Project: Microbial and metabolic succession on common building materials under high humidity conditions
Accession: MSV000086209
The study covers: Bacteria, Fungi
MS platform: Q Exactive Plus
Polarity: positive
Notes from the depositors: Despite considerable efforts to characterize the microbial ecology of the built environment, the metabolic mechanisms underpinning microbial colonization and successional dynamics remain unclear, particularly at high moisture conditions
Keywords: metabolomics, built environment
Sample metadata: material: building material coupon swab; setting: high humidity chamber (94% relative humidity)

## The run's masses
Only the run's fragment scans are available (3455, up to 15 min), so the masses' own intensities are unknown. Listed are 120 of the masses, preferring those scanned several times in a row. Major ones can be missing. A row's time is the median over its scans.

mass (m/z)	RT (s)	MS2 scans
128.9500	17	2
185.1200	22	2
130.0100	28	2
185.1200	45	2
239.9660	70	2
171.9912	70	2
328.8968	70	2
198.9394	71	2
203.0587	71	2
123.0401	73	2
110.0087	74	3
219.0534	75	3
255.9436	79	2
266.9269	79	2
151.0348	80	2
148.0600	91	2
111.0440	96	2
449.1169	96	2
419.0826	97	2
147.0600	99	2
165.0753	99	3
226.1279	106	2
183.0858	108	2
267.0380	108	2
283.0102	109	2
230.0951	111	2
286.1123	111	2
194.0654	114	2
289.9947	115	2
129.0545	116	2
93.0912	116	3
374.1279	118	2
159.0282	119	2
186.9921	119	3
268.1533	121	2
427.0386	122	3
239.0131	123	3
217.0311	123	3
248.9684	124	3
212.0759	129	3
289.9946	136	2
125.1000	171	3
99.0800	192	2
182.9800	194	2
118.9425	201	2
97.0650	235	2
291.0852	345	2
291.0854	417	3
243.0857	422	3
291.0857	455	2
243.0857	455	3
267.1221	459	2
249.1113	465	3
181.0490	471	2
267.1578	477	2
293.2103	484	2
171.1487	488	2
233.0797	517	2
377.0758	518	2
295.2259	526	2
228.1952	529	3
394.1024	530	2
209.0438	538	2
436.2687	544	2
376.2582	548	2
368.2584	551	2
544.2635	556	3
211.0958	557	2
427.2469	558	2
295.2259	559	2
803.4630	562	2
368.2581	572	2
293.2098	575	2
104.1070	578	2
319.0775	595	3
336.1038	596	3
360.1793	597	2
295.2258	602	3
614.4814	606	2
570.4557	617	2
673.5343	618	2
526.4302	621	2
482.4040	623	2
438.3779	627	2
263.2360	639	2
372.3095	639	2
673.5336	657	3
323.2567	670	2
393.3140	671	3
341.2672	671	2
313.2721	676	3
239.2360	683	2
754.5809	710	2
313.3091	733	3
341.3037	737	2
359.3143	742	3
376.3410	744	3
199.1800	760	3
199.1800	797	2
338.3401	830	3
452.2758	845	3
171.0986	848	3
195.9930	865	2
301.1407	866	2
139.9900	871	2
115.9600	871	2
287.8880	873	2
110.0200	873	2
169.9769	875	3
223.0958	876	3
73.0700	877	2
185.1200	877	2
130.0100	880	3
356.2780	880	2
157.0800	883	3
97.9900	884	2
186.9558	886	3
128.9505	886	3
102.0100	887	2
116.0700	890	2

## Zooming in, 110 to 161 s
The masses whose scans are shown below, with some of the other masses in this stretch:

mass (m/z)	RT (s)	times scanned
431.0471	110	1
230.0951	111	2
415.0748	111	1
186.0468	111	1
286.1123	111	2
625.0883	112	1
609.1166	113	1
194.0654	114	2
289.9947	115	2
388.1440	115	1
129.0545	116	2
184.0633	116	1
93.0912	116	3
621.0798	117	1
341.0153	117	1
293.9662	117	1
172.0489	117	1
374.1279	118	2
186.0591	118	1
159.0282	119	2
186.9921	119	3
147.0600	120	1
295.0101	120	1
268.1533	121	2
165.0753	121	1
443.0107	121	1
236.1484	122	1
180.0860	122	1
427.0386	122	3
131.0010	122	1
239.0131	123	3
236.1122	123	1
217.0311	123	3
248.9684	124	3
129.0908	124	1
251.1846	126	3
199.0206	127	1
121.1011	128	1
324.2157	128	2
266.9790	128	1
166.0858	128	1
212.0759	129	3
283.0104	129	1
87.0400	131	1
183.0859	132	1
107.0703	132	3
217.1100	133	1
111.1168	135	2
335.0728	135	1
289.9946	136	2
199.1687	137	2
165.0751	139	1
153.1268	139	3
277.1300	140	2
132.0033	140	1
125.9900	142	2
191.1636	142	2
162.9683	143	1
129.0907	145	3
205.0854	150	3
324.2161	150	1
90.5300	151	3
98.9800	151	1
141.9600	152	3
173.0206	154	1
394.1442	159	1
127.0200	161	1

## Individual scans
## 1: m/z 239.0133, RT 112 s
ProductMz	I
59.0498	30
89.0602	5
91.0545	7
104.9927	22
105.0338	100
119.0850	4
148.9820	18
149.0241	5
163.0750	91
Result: Low-mass fragments fit 91.0545 C7H7+. No formula scored well. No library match.

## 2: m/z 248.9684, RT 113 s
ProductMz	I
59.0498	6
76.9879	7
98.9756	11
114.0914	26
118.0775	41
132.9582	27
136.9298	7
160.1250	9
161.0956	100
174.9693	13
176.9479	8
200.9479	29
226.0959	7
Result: Precursor loses C2H2O3 to 174.9693. No formula scored well. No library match.

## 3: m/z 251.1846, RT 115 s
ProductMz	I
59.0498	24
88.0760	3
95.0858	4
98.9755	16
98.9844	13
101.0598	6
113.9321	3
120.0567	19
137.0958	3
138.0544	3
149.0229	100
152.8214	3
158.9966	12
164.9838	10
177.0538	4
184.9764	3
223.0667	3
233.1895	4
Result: Best ion formula, uncertain: C12H27O5+. The call may need more than this one scan. Much of the strong signal is not assigned to this ion.

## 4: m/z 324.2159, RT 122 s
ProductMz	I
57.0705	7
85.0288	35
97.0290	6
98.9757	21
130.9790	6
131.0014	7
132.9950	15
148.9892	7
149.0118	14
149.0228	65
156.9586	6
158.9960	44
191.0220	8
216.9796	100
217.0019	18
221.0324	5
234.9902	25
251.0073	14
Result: Ion formula C18H30NO4+; adduct and structure open. A better scan would help confirm this. Much of the strong signal is not assigned to this ion.

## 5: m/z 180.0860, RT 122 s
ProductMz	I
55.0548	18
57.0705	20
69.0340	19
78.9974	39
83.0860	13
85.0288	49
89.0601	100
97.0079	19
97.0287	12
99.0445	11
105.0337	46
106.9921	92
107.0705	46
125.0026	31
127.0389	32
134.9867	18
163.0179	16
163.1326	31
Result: Ion C6H14NO5+, likely [M+NH4]+ of C6H10O5; structure open.
Assigned peaks:
  55.0548 = C4H7+ (C2H7NO5 lost)
  57.0705 = C4H9+ (C2H5NO5 lost)
  69.0340 = C4H5O+
  85.0288 = C4H5O2+
  89.0601 = C4H9O2+ (C2H5NO3 lost)
  97.0287 = C5H5O2+
  99.0445 = C5H7O2+
  107.0705 = C4H11O3+ (C2H3NO2 lost)
  127.0389 = C6H7O3+ (2 H2O + NH3 lost)
Structure candidates for C6H10O5 [M+NH4]+, most likely first:
  1,6-anhydro-b-glucose, OC1C2COC(O2)C(O)C1O 40%
  3,6-anhydro-galactose, OC1OC2COC(C1O)C2O 9%
  conduritol b epoxide, OC1C(O)C(O)C2OC2C1O 4%
  1,5-Anhydro-fructose, O=C1COC(CO)C(O)C1O 3%
  not listed 44%

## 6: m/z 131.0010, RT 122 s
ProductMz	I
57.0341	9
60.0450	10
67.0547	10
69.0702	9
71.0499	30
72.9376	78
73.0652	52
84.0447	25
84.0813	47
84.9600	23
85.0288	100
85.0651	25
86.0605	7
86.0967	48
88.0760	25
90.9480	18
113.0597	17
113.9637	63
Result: Precursor loses C2H6O to 84.9600. No formula scored well. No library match.

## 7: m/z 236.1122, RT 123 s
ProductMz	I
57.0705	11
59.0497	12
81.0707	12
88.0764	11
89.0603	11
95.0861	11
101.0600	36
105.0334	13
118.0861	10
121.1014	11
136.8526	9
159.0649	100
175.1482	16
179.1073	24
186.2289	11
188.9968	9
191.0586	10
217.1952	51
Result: Tentatively triacetin, CC(=O)OCC(COC(C)=O)OC(C)=O (C9H14O6, [M+NH4]+).
Assigned peaks:
  57.0705 = C4H9+ (C5H9NO6 lost)
  59.0497 = C3H7O+ (C6H11NO5 lost)
  81.0707 = C6H9+ (C3H9NO6 lost)
  89.0603 = C4H9O2+ (C5H9NO4 lost)
  95.0861 = C7H11+ (C2H7NO6 lost)
  101.0600 = C5H9O2+ (C4H9NO4 lost)
  105.0334 = C7H5O+
  159.0649 = C7H11O4+ (C2H7NO2 lost)
Structure candidates for C9H14O6 [M+NH4]+, most likely first:
  triacetin, CC(=O)OCC(COC(C)=O)OC(C)=O 51%
  1,1-diacetyloxypropan-2-yl acetate, CC(=O)OC(C)C(OC(C)=O)OC(C)=O 15%
  not listed 34%

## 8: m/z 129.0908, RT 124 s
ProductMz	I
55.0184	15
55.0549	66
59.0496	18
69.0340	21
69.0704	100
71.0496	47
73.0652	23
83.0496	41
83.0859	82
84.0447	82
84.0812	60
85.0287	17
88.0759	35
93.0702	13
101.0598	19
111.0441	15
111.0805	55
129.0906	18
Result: Precursor loses H2O to 111.0805, CH2O2 to 83.0859, C2H6O to 83.0496, C2H4O2 to 69.0704. Low-mass fragments fit 111.0805 C7H11O+, 101.0598 C5H9O2+, 88.0759 C4H10NO+, 85.0287 C4H5O2+, 84.0812 C5H10N+, 84.0447 C4H6NO+, 83.0859 C6H11+, 83.0496 C5H7O+, 73.0652 C4H9O+, 71.0496 C4H7O+, 69.0704 C5H9+, 69.0340 C4H5O+, 59.0496 C3H7O+, 55.0549 C4H7+, 55.0184 C3H3O+. Often a marker: 84.0812 (lysine or pipecolate immonium), 84.0447 (glutamate or glutamine fragment); isomers are possible. No formula scored well. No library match.

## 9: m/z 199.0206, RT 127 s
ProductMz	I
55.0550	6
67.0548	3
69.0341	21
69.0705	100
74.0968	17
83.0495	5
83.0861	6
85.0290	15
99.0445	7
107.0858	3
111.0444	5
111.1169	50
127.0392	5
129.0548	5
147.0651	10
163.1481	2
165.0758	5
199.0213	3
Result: Ion formula C6H8NaO6+; adduct and structure open. This ion alone may not settle the call. Much of the strong signal is not assigned to this ion.

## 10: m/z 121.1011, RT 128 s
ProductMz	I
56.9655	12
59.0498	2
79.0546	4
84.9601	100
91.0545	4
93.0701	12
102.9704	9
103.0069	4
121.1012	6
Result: Ion formula C9H13+; adduct and structure open. This ion alone may not settle the call. Much of the strong signal is not assigned to this ion.

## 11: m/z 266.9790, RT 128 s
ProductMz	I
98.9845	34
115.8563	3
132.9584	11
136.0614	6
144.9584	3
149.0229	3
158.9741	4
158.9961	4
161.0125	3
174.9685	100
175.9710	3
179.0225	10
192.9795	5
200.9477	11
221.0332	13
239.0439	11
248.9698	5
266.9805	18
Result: Reads as inorganic or metal-containing ion.

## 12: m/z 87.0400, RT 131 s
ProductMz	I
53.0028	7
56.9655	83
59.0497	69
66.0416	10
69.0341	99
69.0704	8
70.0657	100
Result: No formula scored well. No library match.

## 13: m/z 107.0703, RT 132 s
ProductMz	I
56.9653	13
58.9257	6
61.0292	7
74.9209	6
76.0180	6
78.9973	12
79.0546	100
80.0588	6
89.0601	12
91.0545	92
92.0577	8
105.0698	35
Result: Ion formula C4H11O3+; adduct and structure open. A better scan would help confirm this. Much of the strong signal is not assigned to this ion.

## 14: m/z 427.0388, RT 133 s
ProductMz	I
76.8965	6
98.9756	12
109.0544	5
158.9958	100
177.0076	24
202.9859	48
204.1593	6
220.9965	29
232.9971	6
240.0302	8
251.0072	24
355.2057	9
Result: Precursor loses C6H8O6 to 251.0072. Formula candidates: C11H15N4O12S+ 0.16. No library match.

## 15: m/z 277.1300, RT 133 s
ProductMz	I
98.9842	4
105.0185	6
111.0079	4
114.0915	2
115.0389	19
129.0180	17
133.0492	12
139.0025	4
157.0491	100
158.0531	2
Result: Low-mass fragments fit 115.0389 C5H7O3+, 105.0185 C3H5O4+. No formula scored well. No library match.

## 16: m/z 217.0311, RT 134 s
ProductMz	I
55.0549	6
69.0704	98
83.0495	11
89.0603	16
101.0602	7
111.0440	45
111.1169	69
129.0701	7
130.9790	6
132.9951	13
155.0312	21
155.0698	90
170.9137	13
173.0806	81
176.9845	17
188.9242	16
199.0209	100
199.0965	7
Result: Ion C6H10NaO7+, likely [M+Na]+ of C6H10O7; structure open.

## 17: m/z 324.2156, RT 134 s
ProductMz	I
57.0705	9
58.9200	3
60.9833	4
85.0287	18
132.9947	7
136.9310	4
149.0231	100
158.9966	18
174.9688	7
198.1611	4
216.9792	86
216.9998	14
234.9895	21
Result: Ion formula C18H30NO4+; adduct and structure open. Much of the strong signal is not assigned to this ion.

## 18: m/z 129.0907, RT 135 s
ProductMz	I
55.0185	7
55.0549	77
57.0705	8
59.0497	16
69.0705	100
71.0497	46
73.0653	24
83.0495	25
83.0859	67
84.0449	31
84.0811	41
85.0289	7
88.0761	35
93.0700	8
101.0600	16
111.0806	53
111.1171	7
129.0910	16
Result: Precursor loses H2O to 111.0806, CH2O2 to 83.0859, C2H6O to 83.0495, C2H4O2 to 69.0705. Low-mass fragments fit 111.0806 C7H11O+, 101.0600 C5H9O2+, 88.0761 C4H10NO+, 85.0289 C4H5O2+, 84.0811 C5H10N+, 84.0449 C4H6NO+, 83.0859 C6H11+, 83.0495 C5H7O+, 73.0653 C4H9O+, 71.0497 C4H7O+, 69.0705 C5H9+, 59.0497 C3H7O+, 57.0705 C4H9+, 55.0185 C3H3O+. Often a marker: 84.0811 (lysine or pipecolate immonium), 84.0449 (glutamate or glutamine fragment); isomers are possible. No formula scored well. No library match.

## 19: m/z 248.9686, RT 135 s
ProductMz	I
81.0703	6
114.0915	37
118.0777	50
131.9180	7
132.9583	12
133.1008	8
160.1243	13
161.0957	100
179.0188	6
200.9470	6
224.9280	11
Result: No formula scored well. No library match.

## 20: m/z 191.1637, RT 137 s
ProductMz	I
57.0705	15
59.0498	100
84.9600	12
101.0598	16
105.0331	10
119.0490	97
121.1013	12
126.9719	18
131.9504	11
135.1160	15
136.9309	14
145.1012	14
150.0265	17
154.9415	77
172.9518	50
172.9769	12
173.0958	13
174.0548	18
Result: Best ion formula, uncertain: C10H23O3+. Much of the strong signal is not assigned to this ion.

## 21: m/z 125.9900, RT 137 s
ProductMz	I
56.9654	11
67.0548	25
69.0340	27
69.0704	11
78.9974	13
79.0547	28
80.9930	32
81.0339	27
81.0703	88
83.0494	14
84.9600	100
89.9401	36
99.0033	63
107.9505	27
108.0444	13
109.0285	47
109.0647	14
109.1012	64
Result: No formula scored well. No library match.

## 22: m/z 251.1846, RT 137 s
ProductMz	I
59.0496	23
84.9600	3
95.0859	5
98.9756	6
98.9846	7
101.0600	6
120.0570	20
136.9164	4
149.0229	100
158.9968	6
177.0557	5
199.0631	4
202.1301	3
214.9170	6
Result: Low-mass fragments fit 59.0496 C3H7O+. No formula scored well. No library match.

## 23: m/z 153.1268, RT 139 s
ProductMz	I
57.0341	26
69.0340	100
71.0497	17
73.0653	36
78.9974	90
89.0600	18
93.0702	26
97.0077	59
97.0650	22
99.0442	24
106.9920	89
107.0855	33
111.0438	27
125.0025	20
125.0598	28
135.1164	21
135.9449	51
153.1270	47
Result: Ion C10H17O+, likely [M+H]+ of C10H16O; structure open.

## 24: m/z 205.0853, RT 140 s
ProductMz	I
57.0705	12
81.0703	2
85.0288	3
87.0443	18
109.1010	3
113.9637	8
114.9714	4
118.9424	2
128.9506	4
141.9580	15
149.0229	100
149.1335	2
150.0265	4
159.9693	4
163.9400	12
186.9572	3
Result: [M+H-H2O]+ of C12H14O4, probably Monobutyl phthalate, CCCCOC(=O)c1ccccc1C(=O)O. Likely class: Benzene and substituted derivatives.
Assigned peaks:
  57.0705 = C4H9+ from *CCCC
  87.0443 = C4H7O2+ (C8H6O lost)
  149.0229 = C8H5O3+ from *C(=O)c1ccccc1C(=O)O
Structure candidates for C12H14O4 [M+H-H2O]+, most likely first:
  Monobutyl phthalate, CCCCOC(=O)c1ccccc1C(=O)O 75%
  not listed 25%

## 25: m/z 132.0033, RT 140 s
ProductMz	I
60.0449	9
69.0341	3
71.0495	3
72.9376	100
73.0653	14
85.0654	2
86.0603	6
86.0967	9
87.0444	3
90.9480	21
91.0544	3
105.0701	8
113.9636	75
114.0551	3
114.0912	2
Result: No formula scored well. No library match.

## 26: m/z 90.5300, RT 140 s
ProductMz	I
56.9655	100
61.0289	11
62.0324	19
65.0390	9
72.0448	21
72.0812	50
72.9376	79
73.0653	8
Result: No formula scored well. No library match.

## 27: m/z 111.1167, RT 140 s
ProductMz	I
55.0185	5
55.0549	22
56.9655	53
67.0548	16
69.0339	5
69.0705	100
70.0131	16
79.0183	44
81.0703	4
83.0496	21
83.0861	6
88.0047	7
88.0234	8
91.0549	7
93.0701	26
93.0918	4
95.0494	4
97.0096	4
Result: Best ion formula, uncertain: C8H15+. A better scan would help confirm this.

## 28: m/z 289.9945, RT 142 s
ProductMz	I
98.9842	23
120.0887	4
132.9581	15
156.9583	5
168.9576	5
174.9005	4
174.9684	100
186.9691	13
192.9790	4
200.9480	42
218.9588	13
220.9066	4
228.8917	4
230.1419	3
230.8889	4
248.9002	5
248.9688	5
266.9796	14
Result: Reads as inorganic or metal-containing ion.

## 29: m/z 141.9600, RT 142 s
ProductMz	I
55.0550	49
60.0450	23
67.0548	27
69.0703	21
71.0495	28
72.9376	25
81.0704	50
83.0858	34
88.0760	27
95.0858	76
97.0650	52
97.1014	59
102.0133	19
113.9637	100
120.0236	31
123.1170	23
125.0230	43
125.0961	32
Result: No formula scored well. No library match.

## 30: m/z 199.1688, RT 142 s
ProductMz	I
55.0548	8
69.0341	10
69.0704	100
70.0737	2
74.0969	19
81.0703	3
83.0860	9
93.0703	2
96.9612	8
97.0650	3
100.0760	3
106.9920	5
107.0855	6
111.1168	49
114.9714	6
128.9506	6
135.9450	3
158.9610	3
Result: Ion C12H23O2+, likely [M+H]+ of C12H22O2; structure open.
Assigned peaks:
  55.0548 = C4H7+ (C8H16O2 lost)
  69.0341 = C4H5O+ (C8H18O lost)
  69.0704 = C5H9+ (C7H14O2 lost)
  83.0860 = C6H11+ (C6H12O2 lost)
  107.0855 = C8H11+
  111.1168 = C8H15+ (C4H8O2 lost)

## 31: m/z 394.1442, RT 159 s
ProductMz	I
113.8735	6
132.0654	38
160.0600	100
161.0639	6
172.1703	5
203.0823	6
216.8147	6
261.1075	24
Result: [M+H]+ of C14H23N3O10, probably Pentetic acid, O=C(O)CN(CCN(CC(=O)O)CC(=O)O)CCN(CC(=O)O)CC(=O)O. Likely class: Carboxylic acids and derivatives.
Assigned peaks:
  132.0654 = C5H10NO3+
  160.0600 = C6H10NO4+ from *CCN(CC(=O)O)CC(=O)O
  172.1703 = C10H22NO+
  203.0823 = C11H11N2O2+
  261.1075 = C10H17N2O6+ from *CCN(CCN(CC(=O)O)CC(=O)O)CC(=O)O
Structure candidates for C14H23N3O10 [M+H]+, most likely first:
  Pentetic acid, O=C(O)CN(CCN(CC(=O)O)CC(=O)O)CCN(CC(=O)O)CC(=O)O 74%
  CC(N(CC(=O)O)CC(=O)O)N(CC(=O)O)C(C)N(CC(=O)O)CC(=O)O 4%
  not listed 22%

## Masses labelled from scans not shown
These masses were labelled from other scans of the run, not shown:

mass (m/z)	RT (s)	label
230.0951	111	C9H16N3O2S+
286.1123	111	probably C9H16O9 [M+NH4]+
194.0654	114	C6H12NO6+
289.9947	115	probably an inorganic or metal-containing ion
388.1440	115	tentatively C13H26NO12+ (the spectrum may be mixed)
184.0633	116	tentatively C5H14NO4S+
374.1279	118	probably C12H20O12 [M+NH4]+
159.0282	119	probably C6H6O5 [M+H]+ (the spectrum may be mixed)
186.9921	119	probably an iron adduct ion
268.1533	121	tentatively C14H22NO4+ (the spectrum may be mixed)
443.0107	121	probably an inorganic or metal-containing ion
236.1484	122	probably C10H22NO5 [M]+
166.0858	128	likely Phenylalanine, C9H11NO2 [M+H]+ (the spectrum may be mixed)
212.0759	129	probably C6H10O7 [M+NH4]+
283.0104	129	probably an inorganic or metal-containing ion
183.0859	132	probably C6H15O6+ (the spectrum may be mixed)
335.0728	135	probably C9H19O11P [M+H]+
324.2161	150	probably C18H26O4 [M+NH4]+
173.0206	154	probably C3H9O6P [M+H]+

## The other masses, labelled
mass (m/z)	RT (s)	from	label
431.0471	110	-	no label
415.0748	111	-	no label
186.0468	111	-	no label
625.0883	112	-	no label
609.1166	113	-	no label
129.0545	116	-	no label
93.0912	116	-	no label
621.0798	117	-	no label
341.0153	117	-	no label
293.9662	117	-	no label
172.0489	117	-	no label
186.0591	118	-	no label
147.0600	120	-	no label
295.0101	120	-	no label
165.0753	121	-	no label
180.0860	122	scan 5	probably C6H10O5 [M+NH4]+
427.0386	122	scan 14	no label
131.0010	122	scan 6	no label
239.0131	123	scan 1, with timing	probably [M+2Na-H]+ of the molecule that gives 217.0311 (C6H10O7)
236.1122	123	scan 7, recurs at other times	tentatively triacetin, C9H14O6 [M+NH4]+ (perhaps background, or a peak's tail)
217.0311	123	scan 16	probably C6H10O7 [M+Na]+
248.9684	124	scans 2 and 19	no label
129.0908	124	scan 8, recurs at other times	no label (perhaps background, or a peak's tail)
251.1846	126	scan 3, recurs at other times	tentatively C12H27O5+ (the spectrum may be mixed) (perhaps background, or a peak's tail)
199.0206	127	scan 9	probably C6H8NaO6+ (the spectrum may be mixed)
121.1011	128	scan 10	probably C9H13+ (the spectrum may be mixed)
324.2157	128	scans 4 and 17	probably C18H30NO4+ (the spectrum may be mixed)
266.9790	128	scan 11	probably an inorganic or metal-containing ion
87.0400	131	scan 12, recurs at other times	no label (perhaps background, or a peak's tail)
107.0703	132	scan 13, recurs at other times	probably C4H11O3+ (the spectrum may be mixed) (perhaps background, or a peak's tail)
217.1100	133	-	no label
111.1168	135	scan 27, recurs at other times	tentatively C8H15+ (perhaps background, or a peak's tail)
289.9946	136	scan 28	probably an inorganic or metal-containing ion
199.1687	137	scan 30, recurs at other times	probably C12H22O2 [M+H]+ (perhaps background, or a peak's tail)
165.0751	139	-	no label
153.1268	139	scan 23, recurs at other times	probably C10H16O [M+H]+ (perhaps background, or a peak's tail)
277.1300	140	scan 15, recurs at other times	no label (perhaps background, or a peak's tail)
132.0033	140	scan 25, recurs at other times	no label (perhaps background, or a peak's tail)
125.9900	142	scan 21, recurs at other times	no label (perhaps background, or a peak's tail)
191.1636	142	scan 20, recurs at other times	tentatively C10H23O3+ (the spectrum may be mixed) (perhaps background, or a peak's tail)
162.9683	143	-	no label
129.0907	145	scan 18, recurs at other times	no label (perhaps background, or a peak's tail)
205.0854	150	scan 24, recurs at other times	likely Monobutyl phthalate, C12H14O4 [M+H-H2O]+, usually a lab contaminant (perhaps background, or a peak's tail)
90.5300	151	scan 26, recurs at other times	no label (perhaps background, or a peak's tail)
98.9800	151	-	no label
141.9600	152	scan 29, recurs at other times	no label (perhaps background, or a peak's tail)
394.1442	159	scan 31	likely Pentetic acid, C14H23N3O10 [M+H]+, usually a lab contaminant
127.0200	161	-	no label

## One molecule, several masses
- At 123 s, 2 masses probably come from one molecule, C6H10O7: 217.0311 [M+Na]+ and 239.0131 [M+2Na-H]+.